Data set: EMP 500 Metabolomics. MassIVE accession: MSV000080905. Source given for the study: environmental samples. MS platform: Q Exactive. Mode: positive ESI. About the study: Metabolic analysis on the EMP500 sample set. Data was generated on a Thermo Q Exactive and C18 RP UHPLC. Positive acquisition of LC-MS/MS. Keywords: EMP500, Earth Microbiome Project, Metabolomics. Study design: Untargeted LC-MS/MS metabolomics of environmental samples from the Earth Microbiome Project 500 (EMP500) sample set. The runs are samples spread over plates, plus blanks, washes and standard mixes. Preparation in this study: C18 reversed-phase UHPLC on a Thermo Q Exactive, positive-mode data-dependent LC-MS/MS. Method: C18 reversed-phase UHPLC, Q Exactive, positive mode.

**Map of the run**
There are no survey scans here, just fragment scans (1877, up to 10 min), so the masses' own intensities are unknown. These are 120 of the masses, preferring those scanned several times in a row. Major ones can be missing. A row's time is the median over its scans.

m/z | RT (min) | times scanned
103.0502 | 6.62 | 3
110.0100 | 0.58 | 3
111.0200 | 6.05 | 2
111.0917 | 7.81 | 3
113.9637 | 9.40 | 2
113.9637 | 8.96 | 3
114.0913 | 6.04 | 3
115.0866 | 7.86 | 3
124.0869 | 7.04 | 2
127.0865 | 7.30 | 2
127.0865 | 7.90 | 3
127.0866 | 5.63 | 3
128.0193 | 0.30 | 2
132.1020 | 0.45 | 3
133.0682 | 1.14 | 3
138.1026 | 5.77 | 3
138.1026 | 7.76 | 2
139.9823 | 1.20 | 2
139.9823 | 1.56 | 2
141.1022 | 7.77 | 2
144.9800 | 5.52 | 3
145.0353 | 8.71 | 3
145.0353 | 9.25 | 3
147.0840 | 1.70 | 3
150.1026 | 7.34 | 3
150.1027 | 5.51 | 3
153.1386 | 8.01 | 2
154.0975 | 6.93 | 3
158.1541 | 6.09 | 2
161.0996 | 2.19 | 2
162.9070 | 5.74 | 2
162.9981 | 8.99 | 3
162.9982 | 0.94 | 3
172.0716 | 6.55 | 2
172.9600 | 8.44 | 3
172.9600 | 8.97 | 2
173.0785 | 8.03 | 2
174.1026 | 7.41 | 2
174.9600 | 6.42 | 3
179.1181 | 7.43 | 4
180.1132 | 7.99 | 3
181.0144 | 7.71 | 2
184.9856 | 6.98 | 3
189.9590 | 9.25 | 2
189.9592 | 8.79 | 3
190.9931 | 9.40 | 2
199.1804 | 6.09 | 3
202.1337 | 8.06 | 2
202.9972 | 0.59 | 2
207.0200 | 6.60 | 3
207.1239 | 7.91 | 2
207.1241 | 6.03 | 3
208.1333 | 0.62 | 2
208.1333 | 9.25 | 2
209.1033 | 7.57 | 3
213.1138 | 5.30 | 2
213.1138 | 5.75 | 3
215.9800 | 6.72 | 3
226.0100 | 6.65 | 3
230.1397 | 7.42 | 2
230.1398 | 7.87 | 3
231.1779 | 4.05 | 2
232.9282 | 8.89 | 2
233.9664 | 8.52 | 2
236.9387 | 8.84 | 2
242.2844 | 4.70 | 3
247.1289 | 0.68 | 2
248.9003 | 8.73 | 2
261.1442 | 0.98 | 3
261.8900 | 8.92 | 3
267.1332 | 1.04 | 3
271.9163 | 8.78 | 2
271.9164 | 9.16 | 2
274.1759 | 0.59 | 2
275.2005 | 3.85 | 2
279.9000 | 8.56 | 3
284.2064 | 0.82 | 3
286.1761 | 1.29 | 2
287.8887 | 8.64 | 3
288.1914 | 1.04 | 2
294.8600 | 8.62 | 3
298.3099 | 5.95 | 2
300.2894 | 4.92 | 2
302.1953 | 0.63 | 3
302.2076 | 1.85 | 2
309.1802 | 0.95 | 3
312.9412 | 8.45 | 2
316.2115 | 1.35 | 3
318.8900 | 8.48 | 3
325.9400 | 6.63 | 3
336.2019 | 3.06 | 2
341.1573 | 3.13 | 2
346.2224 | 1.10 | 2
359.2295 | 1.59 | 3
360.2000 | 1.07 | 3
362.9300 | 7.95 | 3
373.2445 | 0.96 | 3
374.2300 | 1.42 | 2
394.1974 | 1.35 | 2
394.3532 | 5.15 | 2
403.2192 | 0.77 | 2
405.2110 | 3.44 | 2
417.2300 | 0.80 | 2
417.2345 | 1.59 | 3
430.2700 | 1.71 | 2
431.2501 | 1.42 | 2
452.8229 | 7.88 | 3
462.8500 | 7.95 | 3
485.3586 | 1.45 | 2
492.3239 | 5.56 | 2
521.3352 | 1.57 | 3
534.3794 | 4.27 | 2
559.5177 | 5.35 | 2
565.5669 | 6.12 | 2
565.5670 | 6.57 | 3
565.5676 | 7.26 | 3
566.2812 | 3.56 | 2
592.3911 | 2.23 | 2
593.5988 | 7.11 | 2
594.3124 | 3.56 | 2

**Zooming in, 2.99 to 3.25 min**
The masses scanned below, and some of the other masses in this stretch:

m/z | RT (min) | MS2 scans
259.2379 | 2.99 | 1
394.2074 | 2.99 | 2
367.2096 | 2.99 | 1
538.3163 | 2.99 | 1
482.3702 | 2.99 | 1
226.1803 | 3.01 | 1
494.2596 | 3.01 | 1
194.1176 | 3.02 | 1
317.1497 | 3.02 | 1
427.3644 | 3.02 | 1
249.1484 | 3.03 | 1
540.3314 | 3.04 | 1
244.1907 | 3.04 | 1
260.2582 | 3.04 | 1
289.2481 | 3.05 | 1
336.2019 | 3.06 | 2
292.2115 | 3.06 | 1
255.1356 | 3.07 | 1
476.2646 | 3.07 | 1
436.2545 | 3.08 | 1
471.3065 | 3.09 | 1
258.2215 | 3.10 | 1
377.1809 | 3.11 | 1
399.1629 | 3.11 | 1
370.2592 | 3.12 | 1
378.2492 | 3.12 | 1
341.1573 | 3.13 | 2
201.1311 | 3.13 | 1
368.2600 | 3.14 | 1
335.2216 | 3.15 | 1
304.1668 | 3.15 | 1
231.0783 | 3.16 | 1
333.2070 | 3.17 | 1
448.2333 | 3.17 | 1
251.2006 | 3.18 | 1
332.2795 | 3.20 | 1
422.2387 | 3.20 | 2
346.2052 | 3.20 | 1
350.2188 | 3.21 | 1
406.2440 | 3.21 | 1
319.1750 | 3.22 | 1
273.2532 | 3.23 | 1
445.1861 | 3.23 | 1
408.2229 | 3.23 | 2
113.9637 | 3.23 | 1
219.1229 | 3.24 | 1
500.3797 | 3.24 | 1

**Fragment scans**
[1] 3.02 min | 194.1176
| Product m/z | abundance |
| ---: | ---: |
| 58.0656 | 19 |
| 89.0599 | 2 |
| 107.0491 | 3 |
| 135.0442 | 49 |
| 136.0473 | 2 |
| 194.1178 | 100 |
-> Likely formula C11H16NO2 ([M]+, ion C11H16NO2+).
Peak formulas, by exact mass:
58.0656 C3H8N+
107.0491 C7H7O+ (loss of C4H9NO)
135.0442 C8H7O2+ (loss of C3H9N)
194.1178 C11H16NO2+ (precursor)
Ranked candidates for C11H16NO2 [M]+:
(4-carboxyphenyl)methyl-trimethylazanium, C[N+](C)(C)Cc1ccc(C(=O)O)cc1 0.57
(3-carboxyphenyl)methyl-trimethylazanium, C[N+](C)(C)Cc1cccc(C(=O)O)c1 0.06
something else 0.37

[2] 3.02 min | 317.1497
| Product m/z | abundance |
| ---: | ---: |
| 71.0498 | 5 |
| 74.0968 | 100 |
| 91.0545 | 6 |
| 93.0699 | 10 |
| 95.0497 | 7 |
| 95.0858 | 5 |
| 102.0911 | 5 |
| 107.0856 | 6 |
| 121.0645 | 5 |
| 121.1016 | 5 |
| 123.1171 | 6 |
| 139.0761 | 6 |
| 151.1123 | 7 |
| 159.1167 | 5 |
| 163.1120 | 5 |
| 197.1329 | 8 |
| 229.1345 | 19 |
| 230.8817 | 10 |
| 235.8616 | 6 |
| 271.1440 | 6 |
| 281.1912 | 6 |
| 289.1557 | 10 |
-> Best ion formula, uncertain: C17H21N2O4+.
Peak formulas, by exact mass:
71.0498 C4H7O+
74.0968 C4H12N+
91.0545 C7H7+
93.0699 C7H9+
95.0497 C6H7O+
95.0858 C7H11+
102.0911 C5H12NO+
107.0856 C8H11+
121.0645 C8H9O+
121.1016 C9H13+
123.1171 C9H15+
139.0761 C8H11O2+
151.1123 C10H15O+
159.1167 C12H15+
163.1120 C11H15O+
197.1329 C15H17+
229.1345 C14H17N2O+ (loss of C3H4O3)
271.1440 C16H19N2O2+ (loss of CH2O2)
289.1557 C16H21N2O3+ (loss of CO)
Ranked candidates for C17H20N2O4 [M+H]+:
CC12COC3(C(=O)Nc4ccc([N+](=O)[O-])cc4)CC1CCC32C 0.16
CC12CCC(C(=O)Nc3ccc([N+](=O)[O-])cc3)(CC1=O)C2(C)C 0.04
something else 0.80

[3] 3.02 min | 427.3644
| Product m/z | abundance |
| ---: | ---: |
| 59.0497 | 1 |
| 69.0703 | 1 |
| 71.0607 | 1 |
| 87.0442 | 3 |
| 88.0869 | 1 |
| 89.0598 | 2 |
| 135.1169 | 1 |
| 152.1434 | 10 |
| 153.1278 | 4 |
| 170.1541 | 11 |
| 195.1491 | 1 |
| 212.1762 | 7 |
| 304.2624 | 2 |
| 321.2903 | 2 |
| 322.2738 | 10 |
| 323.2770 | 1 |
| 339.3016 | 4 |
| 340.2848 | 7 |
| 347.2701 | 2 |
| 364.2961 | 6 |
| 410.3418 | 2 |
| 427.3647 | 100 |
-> Best ion formula, uncertain: C23H47N4O3+.
Peak formulas, by exact mass:
59.0497 C3H7O+
69.0703 C5H9+
71.0607 C3H7N2+
87.0442 C4H7O2+
88.0869 C3H10N3+
135.1169 C10H15+
152.1434 C10H18N+
153.1278 C10H17O+
170.1541 C10H20NO+
195.1491 C11H19N2O+
212.1762 C11H22N3O+
304.2624 C20H34NO+
321.2903 C20H37N2O+
322.2738 C20H36NO2+
339.3016 C20H39N2O2+ (loss of C3H8N2O)
340.2848 C20H38NO3+ (loss of C3H9N3)
364.2961 C21H38N3O2+
427.3647 C23H47N4O3+ (precursor)

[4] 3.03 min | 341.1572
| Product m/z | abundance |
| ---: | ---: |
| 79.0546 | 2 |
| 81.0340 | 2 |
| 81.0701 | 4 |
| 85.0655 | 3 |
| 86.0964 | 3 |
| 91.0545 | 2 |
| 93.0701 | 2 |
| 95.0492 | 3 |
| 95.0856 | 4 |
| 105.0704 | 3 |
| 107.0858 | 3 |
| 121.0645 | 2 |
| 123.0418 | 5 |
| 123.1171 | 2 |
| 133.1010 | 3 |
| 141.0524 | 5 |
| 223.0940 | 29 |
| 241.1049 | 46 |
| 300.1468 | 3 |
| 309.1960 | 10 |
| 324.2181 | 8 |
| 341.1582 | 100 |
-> Likely formula C15H26O7 ([M+Na]+, ion C15H26NaO7+).
Peak formulas, by exact mass:
79.0546 C6H7+
81.0340 C5H5O+
81.0701 C6H9+
85.0655 C5H9O+
91.0545 C7H7+
93.0701 C7H9+
95.0492 C6H7O+
95.0856 C7H11+
105.0704 C8H9+
107.0858 C8H11+
121.0645 C8H9O+
123.0418 C5H8NaO2+
123.1171 C9H15+
133.1010 C10H13+
141.0524 C5H10NaO3+
223.0940 C10H16NaO4+
241.1049 C10H18NaO5+
341.1582 C15H26NaO7+ (precursor)

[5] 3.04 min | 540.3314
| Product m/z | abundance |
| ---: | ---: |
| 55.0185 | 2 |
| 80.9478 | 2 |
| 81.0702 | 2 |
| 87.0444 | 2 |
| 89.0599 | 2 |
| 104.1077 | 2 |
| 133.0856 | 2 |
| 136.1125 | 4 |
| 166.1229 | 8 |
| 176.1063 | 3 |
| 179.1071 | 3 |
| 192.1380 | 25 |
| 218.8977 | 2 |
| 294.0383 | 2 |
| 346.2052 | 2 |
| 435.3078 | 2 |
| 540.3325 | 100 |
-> Fragments with one fitting formula: 136.1125 C9H14N+, 104.1077 C5H14NO+, 89.0599 C4H9O2+, 87.0444 C4H7O2+, 81.0702 C6H9+, 55.0185 C3H3O+. No confident formula. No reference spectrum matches.

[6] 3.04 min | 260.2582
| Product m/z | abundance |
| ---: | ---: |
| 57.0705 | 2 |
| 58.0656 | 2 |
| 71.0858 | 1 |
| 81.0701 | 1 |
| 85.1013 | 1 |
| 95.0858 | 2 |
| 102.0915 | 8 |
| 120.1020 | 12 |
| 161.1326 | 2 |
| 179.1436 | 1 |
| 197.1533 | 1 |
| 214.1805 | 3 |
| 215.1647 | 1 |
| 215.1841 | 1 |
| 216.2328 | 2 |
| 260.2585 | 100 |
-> Likely formula C15H33NO2 ([M+H]+, ion C15H34NO2+). A better scan would help confirm this.
Peak formulas, by exact mass:
57.0705 C4H9+
58.0656 C3H8N+
71.0858 C5H11+
81.0701 C6H9+
85.1013 C6H13+
95.0858 C7H11+
102.0915 C5H12NO+
120.1020 C5H14NO2+
216.2328 C13H30NO+ (loss of C2H4O)
260.2585 C15H34NO2+ (precursor)

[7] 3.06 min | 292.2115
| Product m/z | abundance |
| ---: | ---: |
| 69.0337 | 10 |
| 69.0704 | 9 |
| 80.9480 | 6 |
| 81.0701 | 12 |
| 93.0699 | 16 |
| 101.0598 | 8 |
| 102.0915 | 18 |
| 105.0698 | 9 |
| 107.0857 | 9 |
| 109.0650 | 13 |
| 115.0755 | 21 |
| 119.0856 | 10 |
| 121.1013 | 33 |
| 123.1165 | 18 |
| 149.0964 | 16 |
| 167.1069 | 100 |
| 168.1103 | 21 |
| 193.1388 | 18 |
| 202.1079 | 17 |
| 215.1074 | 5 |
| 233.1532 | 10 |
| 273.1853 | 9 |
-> Ion formula C14H30NO5+; adduct and structure open. A better scan would help confirm this. Some main peaks are unassigned, so the spectrum may be mixed.

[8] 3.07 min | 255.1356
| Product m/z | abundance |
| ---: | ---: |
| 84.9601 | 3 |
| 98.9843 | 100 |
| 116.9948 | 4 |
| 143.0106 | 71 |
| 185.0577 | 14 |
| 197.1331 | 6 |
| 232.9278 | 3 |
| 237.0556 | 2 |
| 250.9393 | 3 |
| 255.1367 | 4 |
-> Best ion formula, uncertain: C10H24O5P+.
Peak formulas, by exact mass:
98.9843 H4O4P+
143.0106 C2H8O5P+
185.0577 C5H14O5P+ (loss of C5H10)
255.1367 C10H24O5P+ (precursor)

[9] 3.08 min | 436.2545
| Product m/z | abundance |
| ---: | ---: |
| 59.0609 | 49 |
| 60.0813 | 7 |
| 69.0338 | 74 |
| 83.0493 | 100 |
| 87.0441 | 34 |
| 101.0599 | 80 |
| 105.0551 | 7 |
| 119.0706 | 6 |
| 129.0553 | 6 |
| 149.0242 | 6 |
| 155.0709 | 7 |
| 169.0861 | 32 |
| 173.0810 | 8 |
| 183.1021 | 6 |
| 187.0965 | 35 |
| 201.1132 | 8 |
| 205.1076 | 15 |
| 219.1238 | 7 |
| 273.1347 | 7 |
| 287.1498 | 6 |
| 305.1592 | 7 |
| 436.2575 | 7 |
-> Likely formula C20H34O9 ([M+NH4]+, ion C20H38NO9+).
Peak formulas, by exact mass:
69.0338 C4H5O+
83.0493 C5H7O+
87.0441 C4H7O2+
101.0599 C5H9O2+
105.0551 C4H9O3+
119.0706 C5H11O3+
129.0553 C6H9O3+
149.0242 C8H5O3+
155.0709 C8H11O3+
169.0861 C9H13O3+
173.0810 C8H13O4+
183.1021 C10H15O3+
187.0965 C9H15O4+
201.1132 C10H17O4+
205.1076 C9H17O5+
219.1238 C10H19O5+
273.1347 C13H21O6+
287.1498 C14H23O6+
305.1592 C14H25O7+
436.2575 C20H38NO9+ (precursor)

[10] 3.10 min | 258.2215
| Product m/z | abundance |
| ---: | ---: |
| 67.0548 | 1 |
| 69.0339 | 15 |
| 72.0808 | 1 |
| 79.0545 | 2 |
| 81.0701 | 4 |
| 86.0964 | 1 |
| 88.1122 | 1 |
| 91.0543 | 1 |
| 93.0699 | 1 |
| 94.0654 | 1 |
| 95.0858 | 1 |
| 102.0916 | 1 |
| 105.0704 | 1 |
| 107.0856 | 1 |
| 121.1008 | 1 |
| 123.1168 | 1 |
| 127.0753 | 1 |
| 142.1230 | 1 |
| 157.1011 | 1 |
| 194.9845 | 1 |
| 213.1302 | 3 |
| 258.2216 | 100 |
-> Ion formula C18H28N+; adduct and structure open. A better scan would help confirm this.

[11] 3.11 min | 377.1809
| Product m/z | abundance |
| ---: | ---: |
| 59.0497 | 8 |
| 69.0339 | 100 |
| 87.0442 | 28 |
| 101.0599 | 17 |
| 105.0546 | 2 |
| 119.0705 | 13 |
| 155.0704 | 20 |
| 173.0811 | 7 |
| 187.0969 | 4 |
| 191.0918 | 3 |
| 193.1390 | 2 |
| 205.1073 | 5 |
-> Ion formula C17H29O9+; adduct and structure open.
Peak formulas, by exact mass:
59.0497 C3H7O+
69.0339 C4H5O+
87.0442 C4H7O2+
101.0599 C5H9O2+
119.0705 C5H11O3+
155.0704 C8H11O3+
173.0811 C8H13O4+
205.1073 C9H17O5+

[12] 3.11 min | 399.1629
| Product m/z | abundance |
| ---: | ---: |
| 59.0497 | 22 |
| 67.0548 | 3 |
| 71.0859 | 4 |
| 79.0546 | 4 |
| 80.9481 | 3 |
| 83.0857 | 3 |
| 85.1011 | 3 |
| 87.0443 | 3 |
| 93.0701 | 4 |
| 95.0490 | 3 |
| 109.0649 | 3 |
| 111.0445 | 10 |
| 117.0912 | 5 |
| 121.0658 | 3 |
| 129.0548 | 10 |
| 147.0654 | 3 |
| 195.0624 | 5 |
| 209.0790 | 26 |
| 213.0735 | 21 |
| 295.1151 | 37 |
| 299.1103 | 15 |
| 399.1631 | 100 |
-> Likely formula C17H28O9 ([M+Na]+, ion C17H28NaO9+). Likely class: Carboxylic acids and derivatives.
Peak formulas, by exact mass:
59.0497 C3H7O+
67.0548 C5H7+
71.0859 C5H11+
79.0546 C6H7+
83.0857 C6H11+
85.1011 C6H13+
87.0443 C4H7O2+
93.0701 C7H9+
95.0490 C6H7O+
109.0649 C7H9O+
111.0445 C6H7O2+
117.0912 C6H13O2+
121.0658 C8H9O+
129.0548 C6H9O3+
147.0654 C6H11O4+
195.0624 C8H12NaO4+
209.0790 C9H14NaO4+
213.0735 C8H14NaO5+
295.1151 C13H20NaO6+
299.1103 C12H20NaO7+
399.1631 C17H28NaO9+ (precursor)
Ranked candidates for C17H28O9 [M+Na]+:
COC(=O)CC(C)OC(=O)CC(C)OC(=O)CC(C)OC(=O)CC(C)O (in silico) 0.16
COC(C)CC(=O)OC(C)CC(=O)OC(C)CC(=O)OC(C)CC(=O)O (in silico) 0.03
something else 0.81

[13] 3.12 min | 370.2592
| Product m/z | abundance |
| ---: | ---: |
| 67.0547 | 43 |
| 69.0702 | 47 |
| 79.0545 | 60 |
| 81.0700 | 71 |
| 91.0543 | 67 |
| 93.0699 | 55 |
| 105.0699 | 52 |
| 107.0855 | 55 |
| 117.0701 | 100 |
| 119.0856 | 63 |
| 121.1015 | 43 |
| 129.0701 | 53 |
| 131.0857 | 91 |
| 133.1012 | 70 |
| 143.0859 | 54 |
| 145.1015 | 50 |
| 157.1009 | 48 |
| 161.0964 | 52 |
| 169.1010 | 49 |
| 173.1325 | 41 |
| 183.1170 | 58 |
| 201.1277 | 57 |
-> Ion formula C20H36NO5+; adduct and structure open.
Peak formulas, by exact mass:
67.0547 C5H7+
69.0702 C5H9+
79.0545 C6H7+
81.0700 C6H9+
91.0543 C7H7+
93.0699 C7H9+
105.0699 C8H9+
107.0855 C8H11+
117.0701 C9H9+
119.0856 C9H11+
121.1015 C9H13+
129.0701 C10H9+
131.0857 C10H11+
133.1012 C10H13+
143.0859 C11H11+
145.1015 C11H13+
157.1009 C12H13+
161.0964 C11H13O+
169.1010 C13H13+
173.1325 C13H17+
183.1170 C14H15+
201.1277 C14H17O+

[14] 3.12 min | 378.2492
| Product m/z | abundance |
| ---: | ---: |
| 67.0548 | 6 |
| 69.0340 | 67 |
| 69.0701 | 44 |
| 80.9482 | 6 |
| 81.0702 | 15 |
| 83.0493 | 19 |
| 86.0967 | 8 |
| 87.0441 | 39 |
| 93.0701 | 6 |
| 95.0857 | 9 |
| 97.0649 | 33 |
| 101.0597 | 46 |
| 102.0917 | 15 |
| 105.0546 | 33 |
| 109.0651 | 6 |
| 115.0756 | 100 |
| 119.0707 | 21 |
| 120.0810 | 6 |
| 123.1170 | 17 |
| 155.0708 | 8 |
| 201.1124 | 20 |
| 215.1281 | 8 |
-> Likely formula C18H32O7 ([M+NH4]+, ion C18H36NO7+).
Peak formulas, by exact mass:
67.0548 C5H7+
69.0340 C4H5O+
69.0701 C5H9+
81.0702 C6H9+
83.0493 C5H7O+
87.0441 C4H7O2+
93.0701 C7H9+
95.0857 C7H11+
97.0649 C6H9O+
101.0597 C5H9O2+
105.0546 C4H9O3+
109.0651 C7H9O+
115.0756 C6H11O2+
119.0707 C5H11O3+
123.1170 C9H15+
155.0708 C8H11O3+
201.1124 C10H17O4+
215.1281 C11H19O4+

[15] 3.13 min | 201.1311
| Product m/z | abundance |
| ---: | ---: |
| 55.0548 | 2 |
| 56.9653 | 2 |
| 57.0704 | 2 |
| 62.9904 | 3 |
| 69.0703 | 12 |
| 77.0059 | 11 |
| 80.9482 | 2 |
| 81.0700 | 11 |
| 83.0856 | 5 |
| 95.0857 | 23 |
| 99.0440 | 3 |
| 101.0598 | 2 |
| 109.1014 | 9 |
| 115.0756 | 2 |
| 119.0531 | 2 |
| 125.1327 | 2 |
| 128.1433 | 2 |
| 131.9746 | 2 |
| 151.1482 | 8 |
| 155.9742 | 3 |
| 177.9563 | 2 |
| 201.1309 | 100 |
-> Ion formula C11H21OS+; adduct and structure open.
Peak formulas, by exact mass:
55.0548 C4H7+
57.0704 C4H9+
62.9904 CH3OS+
69.0703 C5H9+
77.0059 C2H5OS+
81.0700 C6H9+
83.0856 C6H11+
95.0857 C7H11+
109.1014 C8H13+ (loss of C3H8OS)
119.0531 C5H11OS+ (loss of C6H10)
125.1327 C9H17+ (loss of C2H4OS)
151.1482 C11H19+ (loss of H2OS)
201.1309 C11H21OS+ (precursor)

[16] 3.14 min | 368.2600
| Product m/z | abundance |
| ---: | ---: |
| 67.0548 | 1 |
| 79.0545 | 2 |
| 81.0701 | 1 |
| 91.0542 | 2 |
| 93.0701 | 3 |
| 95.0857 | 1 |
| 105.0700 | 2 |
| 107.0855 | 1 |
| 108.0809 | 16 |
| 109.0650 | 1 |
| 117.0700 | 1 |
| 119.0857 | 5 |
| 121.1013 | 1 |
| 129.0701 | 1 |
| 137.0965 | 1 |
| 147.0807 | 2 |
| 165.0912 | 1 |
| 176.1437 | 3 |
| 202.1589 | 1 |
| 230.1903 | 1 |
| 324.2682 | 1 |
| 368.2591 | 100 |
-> Fragments with one fitting formula: 121.1013 C9H13+, 119.0857 C9H11+, 108.0809 C7H10N+, 107.0855 C8H11+, 105.0700 C8H9+, 95.0857 C7H11+, 93.0701 C7H9+, 91.0542 C7H7+, 81.0701 C6H9+, 79.0545 C6H7+, 67.0548 C5H7+. Candidate ion formulas, none certain: C24H34NO2+, score 0.39. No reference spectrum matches.

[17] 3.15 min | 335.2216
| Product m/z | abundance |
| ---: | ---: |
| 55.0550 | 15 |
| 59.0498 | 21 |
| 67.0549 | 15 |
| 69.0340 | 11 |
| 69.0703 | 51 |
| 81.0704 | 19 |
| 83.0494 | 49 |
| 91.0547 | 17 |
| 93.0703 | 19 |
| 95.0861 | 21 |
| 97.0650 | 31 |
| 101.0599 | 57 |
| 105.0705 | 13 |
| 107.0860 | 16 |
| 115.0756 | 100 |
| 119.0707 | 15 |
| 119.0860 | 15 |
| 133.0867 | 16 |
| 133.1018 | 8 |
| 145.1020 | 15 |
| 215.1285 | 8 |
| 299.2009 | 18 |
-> Ion formula C20H31O4+; adduct and structure open.
Peak formulas, by exact mass:
55.0550 C4H7+
59.0498 C3H7O+
67.0549 C5H7+
69.0340 C4H5O+
69.0703 C5H9+
81.0704 C6H9+
83.0494 C5H7O+
91.0547 C7H7+
93.0703 C7H9+
95.0861 C7H11+
97.0650 C6H9O+
101.0599 C5H9O2+
105.0705 C8H9+
107.0860 C8H11+
115.0756 C6H11O2+
119.0707 C5H11O3+
119.0860 C9H11+
133.1018 C10H13+
145.1020 C11H13+
215.1285 C11H19O4+
299.2009 C20H27O2+ (loss of 2 H2O)

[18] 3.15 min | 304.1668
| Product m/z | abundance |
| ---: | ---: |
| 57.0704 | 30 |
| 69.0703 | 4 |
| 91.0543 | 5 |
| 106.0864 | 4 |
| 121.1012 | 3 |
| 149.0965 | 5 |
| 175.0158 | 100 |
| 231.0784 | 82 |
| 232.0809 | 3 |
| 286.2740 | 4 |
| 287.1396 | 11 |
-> Likely formula C14H23O4P ([M+NH4]+, ion C14H27NO4P+).
Peak formulas, by exact mass:
57.0704 C4H9+
69.0703 C5H9+
91.0543 C7H7+
149.0965 C10H13O+
175.0158 C6H8O4P+
231.0784 C10H16O4P+ (loss of C4H11N)
287.1396 C14H24O4P+ (loss of NH3)
Ranked candidates for C14H23O4P [M+NH4]+:
dibutyl phenyl phosphate, CCCCOP(=O)(OCCCC)Oc1ccccc1 0.10
(2,4-ditert-butylphenyl) dihydrogen phosphate, CC(C)(C)c1ccc(OP(=O)(O)O)c(C(C)(C)C)c1 0.09
(3,5-ditert-butylphenyl) dihydrogen phosphate, CC(C)(C)c1cc(OP(=O)(O)O)cc(C(C)(C)C)c1 0.05
something else 0.76

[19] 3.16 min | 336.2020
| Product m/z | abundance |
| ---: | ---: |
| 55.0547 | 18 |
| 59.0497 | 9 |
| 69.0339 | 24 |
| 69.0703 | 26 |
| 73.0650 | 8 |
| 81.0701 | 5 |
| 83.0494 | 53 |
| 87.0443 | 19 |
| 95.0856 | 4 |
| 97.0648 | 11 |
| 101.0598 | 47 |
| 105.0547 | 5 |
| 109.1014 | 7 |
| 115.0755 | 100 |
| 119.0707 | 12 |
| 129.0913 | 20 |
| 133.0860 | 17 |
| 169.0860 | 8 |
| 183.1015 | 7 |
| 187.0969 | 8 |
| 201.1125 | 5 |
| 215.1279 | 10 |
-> Elutes with scan 4, and together they fit one molecule, C15H26O7, as [M+Na]+ there and [M+NH4]+ here. That would make the ion C15H30NO7+.
Peak formulas, by exact mass:
55.0547 C4H7+
59.0497 C3H7O+
69.0339 C4H5O+
69.0703 C5H9+
73.0650 C4H9O+
81.0701 C6H9+
83.0494 C5H7O+
87.0443 C4H7O2+
95.0856 C7H11+
97.0648 C6H9O+
101.0598 C5H9O2+
105.0547 C4H9O3+
109.1014 C8H13+
115.0755 C6H11O2+
119.0707 C5H11O3+
129.0913 C7H13O2+
133.0860 C6H13O3+
169.0860 C9H13O3+
183.1015 C10H15O3+
187.0969 C9H15O4+
201.1125 C10H17O4+
215.1279 C11H19O4+

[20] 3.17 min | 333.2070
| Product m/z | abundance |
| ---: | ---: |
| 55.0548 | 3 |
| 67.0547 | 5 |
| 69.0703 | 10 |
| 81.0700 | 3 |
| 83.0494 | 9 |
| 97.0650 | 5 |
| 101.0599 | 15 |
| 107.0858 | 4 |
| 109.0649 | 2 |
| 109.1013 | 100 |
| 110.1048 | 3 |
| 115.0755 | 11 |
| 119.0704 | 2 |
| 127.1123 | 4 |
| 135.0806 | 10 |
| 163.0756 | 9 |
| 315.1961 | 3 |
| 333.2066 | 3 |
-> Ion formula C20H29O4+; adduct and structure open.
Peak formulas, by exact mass:
67.0547 C5H7+
69.0703 C5H9+
83.0494 C5H7O+
97.0650 C6H9O+
101.0599 C5H9O2+
107.0858 C8H11+
109.1013 C8H13+
115.0755 C6H11O2+
135.0806 C9H11O+
163.0756 C10H11O2+
333.2066 C20H29O4+ (precursor)

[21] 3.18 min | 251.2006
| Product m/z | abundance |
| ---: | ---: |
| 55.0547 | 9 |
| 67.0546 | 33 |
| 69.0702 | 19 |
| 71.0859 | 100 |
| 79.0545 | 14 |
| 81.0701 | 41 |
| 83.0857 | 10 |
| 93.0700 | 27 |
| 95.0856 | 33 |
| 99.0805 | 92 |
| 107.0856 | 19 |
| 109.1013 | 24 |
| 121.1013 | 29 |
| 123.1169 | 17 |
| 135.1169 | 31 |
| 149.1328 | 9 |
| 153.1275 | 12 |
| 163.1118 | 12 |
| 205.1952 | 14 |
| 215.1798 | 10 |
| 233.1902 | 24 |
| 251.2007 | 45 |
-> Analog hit: FA 18:2;O | [M+H-H2O]+ | delta -28.0313 | -C2H4. (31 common, 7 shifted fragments) Ion formula C16H27O2+. The formula is firmer than the structure.
Peak formulas, by exact mass:
55.0547 C4H7+
67.0546 C5H7+
69.0702 C5H9+
71.0859 C5H11+
79.0545 C6H7+
81.0701 C6H9+
83.0857 C6H11+
93.0700 C7H9+
95.0856 C7H11+
99.0805 C6H11O+
107.0856 C8H11+
109.1013 C8H13+
121.1013 C9H13+
123.1169 C9H15+
135.1169 C10H15+
149.1328 C11H17+
153.1275 C10H17O+ (loss of C6H10O)
163.1118 C11H15O+ (loss of C5H12O)
215.1798 C16H23+ (loss of 2 H2O)
233.1902 C16H25O+ (loss of H2O)
251.2007 C16H27O2+ (precursor)

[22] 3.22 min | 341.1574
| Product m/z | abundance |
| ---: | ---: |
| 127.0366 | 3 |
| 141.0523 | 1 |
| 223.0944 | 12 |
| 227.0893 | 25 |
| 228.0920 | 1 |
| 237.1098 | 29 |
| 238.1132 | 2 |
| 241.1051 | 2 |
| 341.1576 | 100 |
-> Ion formula C15H26NaO7+; adduct and structure open.
Peak formulas, by exact mass:
127.0366 C4H8NaO3+
223.0944 C10H16NaO4+
227.0893 C9H16NaO5+
237.1098 C11H18NaO4+
241.1051 C10H18NaO5+
341.1576 C15H26NaO7+ (precursor)

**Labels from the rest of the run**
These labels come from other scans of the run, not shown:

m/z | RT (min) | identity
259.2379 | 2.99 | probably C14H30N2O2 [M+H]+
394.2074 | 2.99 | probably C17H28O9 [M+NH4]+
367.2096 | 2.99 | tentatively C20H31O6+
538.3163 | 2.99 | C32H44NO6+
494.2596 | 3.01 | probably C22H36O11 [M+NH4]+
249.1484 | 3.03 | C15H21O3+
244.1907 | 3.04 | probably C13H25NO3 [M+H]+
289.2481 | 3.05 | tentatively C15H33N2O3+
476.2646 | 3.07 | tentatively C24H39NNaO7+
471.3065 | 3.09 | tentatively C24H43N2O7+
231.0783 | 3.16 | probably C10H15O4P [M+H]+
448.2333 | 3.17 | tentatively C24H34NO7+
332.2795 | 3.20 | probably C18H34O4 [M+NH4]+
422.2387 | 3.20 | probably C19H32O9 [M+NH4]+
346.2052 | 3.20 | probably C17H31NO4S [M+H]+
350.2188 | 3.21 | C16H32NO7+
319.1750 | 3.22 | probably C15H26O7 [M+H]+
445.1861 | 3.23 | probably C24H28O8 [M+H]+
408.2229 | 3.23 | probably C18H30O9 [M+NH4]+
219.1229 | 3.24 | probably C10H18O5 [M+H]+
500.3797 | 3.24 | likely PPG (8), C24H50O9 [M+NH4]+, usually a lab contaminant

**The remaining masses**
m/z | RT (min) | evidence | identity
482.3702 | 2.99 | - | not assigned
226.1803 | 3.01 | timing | probably [M+H-H2O]+ of the molecule that gives 244.1907 (C13H25NO3)
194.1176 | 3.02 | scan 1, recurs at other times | probably C11H16NO2 [M]+ (perhaps background, or a peak's tail)
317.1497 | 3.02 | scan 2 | tentatively C17H21N2O4+
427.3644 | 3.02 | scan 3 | tentatively C23H47N4O3+
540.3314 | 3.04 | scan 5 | not assigned
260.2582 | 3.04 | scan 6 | probably C15H33NO2 [M+H]+
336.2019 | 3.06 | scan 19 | probably C15H26O7 [M+NH4]+
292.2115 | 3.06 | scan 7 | probably C14H30NO5+ (the spectrum may be mixed)
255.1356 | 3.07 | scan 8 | tentatively C10H24O5P+
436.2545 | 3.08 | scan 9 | probably C20H34O9 [M+NH4]+
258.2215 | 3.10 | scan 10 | probably C18H28N+
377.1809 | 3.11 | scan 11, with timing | probably [M+H]+ of the molecule that gives 399.1629 (C17H28O9)
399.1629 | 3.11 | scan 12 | probably C17H28O9 [M+Na]+
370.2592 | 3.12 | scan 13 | C20H36NO5+
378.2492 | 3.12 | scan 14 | probably C18H32O7 [M+NH4]+
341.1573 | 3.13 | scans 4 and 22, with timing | probably [M+Na]+ of the molecule that gives 336.2019 (C15H26O7)
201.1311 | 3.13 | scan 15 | C11H21OS+
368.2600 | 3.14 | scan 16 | not assigned
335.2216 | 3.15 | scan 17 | C20H31O4+
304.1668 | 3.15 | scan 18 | probably C14H23O4P [M+NH4]+
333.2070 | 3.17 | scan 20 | C20H29O4+
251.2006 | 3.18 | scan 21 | C16H27O2+
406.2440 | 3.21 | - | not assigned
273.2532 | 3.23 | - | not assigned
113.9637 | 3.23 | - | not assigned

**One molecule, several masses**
- At 3.04 min, 2 masses probably come from one molecule, C13H25NO3: 244.1907 [M+H]+ and 226.1803 [M+H-H2O]+.
- At 3.06 min, 2 masses probably come from one molecule, C15H26O7: 336.2019 [M+NH4]+ and 341.1573 [M+Na]+.
- At 3.11 min, 2 masses probably come from one molecule, C17H28O9: 399.1629 [M+Na]+ and 377.1809 [M+H]+.